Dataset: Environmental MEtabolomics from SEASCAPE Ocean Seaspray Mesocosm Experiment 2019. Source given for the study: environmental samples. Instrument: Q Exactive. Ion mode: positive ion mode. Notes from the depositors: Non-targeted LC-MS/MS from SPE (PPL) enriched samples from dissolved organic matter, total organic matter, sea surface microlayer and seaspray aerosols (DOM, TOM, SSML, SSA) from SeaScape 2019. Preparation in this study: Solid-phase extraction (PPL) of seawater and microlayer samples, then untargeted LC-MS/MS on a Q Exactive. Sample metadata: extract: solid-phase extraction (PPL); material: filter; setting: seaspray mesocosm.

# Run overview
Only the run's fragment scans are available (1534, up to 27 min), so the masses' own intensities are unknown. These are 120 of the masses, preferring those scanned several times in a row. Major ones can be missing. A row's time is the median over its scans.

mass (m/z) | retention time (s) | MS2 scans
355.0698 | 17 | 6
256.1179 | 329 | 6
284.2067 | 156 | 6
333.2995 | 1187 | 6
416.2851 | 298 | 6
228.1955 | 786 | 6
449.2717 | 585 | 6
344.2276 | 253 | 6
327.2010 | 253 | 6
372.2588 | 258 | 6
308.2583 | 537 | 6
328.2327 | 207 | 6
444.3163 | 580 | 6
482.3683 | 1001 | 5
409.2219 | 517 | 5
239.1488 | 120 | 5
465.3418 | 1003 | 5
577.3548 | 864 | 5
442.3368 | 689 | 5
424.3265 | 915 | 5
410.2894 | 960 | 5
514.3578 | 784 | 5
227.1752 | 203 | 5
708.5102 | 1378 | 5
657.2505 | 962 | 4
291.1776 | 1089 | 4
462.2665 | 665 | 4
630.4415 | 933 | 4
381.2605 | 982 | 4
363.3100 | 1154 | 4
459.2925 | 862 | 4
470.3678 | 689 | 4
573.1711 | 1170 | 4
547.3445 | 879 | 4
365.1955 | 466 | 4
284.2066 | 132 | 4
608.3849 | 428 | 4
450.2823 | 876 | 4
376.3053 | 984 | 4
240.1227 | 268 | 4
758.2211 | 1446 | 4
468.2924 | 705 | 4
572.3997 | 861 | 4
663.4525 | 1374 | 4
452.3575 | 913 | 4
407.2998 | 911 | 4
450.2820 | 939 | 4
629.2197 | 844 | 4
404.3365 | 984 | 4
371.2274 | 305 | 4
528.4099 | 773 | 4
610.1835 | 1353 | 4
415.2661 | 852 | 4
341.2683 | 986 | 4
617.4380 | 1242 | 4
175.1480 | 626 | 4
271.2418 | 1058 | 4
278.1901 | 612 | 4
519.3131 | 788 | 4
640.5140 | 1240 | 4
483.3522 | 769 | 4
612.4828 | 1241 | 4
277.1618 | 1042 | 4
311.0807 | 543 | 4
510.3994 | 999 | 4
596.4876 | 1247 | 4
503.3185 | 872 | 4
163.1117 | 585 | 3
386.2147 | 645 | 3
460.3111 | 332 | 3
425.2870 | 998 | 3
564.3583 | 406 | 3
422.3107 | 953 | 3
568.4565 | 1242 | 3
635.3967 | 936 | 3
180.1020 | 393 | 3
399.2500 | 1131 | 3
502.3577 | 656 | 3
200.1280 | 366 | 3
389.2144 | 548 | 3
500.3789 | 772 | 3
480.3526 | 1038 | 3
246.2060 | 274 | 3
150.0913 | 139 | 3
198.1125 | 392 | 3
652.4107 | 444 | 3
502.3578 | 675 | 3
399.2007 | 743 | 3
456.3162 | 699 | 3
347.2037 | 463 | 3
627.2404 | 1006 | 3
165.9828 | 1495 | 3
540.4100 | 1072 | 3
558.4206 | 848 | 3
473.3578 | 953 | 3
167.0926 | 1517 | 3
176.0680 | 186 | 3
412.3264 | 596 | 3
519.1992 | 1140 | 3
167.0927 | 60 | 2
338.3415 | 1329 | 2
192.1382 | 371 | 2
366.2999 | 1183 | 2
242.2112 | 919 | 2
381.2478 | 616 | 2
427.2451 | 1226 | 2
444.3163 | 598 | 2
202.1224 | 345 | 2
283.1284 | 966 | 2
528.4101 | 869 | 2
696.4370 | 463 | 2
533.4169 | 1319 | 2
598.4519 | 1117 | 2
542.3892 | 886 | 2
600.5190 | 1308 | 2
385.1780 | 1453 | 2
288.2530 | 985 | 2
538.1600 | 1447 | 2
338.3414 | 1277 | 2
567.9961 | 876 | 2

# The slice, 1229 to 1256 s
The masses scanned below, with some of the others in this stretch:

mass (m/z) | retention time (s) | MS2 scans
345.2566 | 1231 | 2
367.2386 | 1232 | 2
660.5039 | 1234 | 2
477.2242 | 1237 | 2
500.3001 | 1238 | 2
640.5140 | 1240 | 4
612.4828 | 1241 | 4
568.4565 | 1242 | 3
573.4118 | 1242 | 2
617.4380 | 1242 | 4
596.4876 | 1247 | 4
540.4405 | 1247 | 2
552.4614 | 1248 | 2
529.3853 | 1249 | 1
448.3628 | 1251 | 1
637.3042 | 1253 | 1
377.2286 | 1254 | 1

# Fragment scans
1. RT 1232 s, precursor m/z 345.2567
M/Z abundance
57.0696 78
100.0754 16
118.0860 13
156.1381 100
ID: Low-mass fragments fit 156.1381 C9H18NO+, 118.0860 C5H12NO2+, 100.0754 C5H10NO+, 57.0696 C4H9+. Tentative formulas, best first: C18H37N2O2S+, score 0.25. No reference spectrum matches.

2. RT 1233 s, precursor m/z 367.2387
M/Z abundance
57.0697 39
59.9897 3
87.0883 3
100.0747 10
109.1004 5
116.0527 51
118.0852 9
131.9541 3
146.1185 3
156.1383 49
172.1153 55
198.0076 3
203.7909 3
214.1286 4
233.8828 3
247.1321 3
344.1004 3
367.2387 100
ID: Low-mass fragments fit 156.1383 C9H18NO+, 57.0697 C4H9+. Formula: undetermined. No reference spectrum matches.

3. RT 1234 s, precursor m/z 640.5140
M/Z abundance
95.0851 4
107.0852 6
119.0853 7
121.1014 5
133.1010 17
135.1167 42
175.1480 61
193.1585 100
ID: Tentative formulas, best first: C37H70NO7+, score 0.89. If C37H70NO7+: fragment formulas: 193.1585 C13H21O+, 175.1480 C13H19+, 135.1167 C10H15+, 133.1010 C10H13+. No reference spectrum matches.

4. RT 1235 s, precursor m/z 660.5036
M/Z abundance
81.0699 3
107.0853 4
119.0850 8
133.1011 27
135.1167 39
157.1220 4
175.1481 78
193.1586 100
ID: Tentative formulas, best first: C36H70NO9+, score 0.81. If C36H70NO9+: peaks explained: 193.1586 C13H21O+, 175.1481 C13H19+. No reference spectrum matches.

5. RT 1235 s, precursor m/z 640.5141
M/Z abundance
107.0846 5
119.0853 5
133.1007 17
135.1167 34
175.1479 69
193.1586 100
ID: Tentative formulas, best first: C37H70NO7+, score 0.78. If C37H70NO7+: peaks explained: 193.1586 C13H21O+, 175.1479 C13H19+, 135.1167 C10H15+, 133.1007 C10H13+. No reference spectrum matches.

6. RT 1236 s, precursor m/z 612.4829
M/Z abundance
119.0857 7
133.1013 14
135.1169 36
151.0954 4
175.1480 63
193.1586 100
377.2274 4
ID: Fragment formulas: 193.1586 C13H21O+, 175.1480 C13H19+, 135.1169 C10H15+, 133.1013 C10H13+, 119.0857 C9H11+. Tentative composition C35H66NO7+.

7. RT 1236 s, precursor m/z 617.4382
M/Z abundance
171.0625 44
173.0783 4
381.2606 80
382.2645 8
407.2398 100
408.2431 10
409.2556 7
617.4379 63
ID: Tentative formulas, best first: C35H62NaO7+, score 0.34. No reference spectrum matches.

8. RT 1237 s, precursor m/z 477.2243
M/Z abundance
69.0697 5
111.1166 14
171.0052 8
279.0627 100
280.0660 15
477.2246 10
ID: Fragment formulas: 279.0627 C15H12NaO4+, 111.1166 C8H15+, 69.0697 C5H9+. Tentatively CC(C)C(=O)OCC(C)(C)C(OC(=O)c1ccccc1C(=O)OCc1ccccc1)C(C)C or a related isomer (C27H34O6, [M+Na]+). Class: Benzene and substituted derivatives.

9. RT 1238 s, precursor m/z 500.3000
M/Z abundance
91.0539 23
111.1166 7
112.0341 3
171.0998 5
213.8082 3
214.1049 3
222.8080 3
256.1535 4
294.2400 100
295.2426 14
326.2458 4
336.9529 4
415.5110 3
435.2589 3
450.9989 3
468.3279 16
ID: The ion is C29H42NO6+. A better scan would help confirm this.

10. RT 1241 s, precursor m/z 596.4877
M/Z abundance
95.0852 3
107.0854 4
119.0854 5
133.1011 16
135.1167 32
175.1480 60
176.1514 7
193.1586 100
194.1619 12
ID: Peaks explained: 193.1586 C13H21O+, 175.1480 C13H19+, 135.1167 C10H15+, 133.1011 C10H13+. C35H66NO6+; most likely C35H62O6 as [M+NH4]+. No structure assigned.

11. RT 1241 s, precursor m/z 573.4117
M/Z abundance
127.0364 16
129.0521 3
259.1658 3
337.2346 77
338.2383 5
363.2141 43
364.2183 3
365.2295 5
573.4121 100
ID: C33H58NaO6+; most likely C33H58O6 as [M+Na]+. No structure assigned. This ion alone may not settle the call.

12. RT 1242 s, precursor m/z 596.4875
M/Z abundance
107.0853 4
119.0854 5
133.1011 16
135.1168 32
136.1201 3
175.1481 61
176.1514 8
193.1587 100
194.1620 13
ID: Assigned ions: 193.1587 C13H21O+, 175.1481 C13H19+. C35H66NO6+; most likely C35H62O6 as [M+NH4]+. No structure assigned.

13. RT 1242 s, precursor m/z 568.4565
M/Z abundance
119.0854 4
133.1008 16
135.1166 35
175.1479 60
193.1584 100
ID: Appears at about the same time as scan 11, and together they fit one molecule, C33H58O6, as [M+Na]+ there and [M+NH4]+ here. The ion is then C33H62NO6+.

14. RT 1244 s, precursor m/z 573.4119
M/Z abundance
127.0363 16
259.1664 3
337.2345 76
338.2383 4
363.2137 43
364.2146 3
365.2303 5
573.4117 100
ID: C33H58NaO6+; most likely C33H58O6 as [M+Na]+. No structure assigned. This ion alone may not settle the call.

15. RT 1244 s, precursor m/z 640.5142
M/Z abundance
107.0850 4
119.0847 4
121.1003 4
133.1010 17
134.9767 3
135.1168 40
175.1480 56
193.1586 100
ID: Tentative formulas, best first: C37H70NO7+, score 0.84. If C37H70NO7+: peaks explained: 193.1586 C13H21O+, 175.1480 C13H19+, 135.1168 C10H15+. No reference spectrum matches.

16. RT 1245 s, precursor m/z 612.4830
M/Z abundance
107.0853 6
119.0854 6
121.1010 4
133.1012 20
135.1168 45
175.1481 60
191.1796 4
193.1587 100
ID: Fragment formulas: 193.1587 C13H21O+, 175.1481 C13H19+. Tentative composition C35H66NO7+.

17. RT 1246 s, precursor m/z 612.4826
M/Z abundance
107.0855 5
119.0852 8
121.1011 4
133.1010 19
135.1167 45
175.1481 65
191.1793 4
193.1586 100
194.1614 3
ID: Fragment formulas: 193.1586 C13H21O+, 175.1481 C13H19+, 135.1167 C10H15+. Tentative composition C35H66NO7+.

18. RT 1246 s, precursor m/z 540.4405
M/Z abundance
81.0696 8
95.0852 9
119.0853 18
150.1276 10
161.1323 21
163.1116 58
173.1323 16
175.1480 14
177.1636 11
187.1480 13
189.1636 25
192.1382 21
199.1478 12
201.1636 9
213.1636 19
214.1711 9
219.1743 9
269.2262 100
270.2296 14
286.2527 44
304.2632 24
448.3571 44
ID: Tentative formulas, best first: C35H58NO3+, score 0.82. If C35H58NO3+: fragments: 286.2527 C20H32N+, 269.2262 C20H29+, 189.1636 C14H21+, 163.1116 C11H15O+. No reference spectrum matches.

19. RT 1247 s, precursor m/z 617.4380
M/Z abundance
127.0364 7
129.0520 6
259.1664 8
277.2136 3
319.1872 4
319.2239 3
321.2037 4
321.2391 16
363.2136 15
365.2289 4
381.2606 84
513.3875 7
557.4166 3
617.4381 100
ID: Peaks explained: 381.2606 C20H38NaO5+, 321.2391 C18H34NaO3+. Tentative composition C35H62NaO7+.

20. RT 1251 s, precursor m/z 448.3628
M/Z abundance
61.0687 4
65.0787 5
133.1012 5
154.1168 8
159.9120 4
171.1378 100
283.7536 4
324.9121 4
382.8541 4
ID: Fragments: 171.1378 C10H19O2+, 133.1012 C10H13+. The ion is C24H50NO6+.

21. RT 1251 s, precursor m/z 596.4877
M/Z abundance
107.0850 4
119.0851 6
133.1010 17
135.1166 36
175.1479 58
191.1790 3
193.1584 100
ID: Assigned ions: 193.1584 C13H21O+, 175.1479 C13H19+, 135.1166 C10H15+. C35H66NO6+; most likely C35H62O6 as [M+NH4]+. No structure assigned.

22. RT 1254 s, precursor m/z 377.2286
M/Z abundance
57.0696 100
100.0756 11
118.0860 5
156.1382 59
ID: Low-mass fragments fit 156.1382 C9H18NO+, 100.0756 C5H10NO+, 57.0696 C4H9+. Formula: undetermined. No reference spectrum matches.

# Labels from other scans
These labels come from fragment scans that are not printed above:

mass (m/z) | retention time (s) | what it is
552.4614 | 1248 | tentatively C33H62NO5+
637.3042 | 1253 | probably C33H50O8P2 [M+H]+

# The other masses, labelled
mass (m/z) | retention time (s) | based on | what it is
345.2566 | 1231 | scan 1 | unlabelled
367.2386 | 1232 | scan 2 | unlabelled
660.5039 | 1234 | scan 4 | unlabelled
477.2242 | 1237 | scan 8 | tentatively CC(C)C(=O)OCC(C)(C)C(OC(=O)c1ccccc1C(=O)OCc1ccccc1)C(C)C or an isomer, C27H34O6 [M+Na]+, usually a lab contaminant
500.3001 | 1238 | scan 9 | probably C29H42NO6+
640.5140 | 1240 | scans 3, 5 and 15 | unlabelled
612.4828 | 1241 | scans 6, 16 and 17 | tentatively C35H66NO7+
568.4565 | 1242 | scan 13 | probably C33H58O6 [M+NH4]+
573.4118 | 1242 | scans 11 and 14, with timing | probably [M+Na]+ of the molecule that gives 568.4565 (C33H58O6)
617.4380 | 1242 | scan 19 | tentatively C35H62NaO7+
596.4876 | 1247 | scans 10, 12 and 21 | probably C35H62O6 [M+NH4]+
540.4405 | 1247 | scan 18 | unlabelled
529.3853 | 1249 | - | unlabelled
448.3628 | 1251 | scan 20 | C24H50NO6+
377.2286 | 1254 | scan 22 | unlabelled

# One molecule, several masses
- At 1242 s, 2 masses probably come from one molecule, C33H58O6: 568.4565 [M+NH4]+ and 573.4118 [M+Na]+.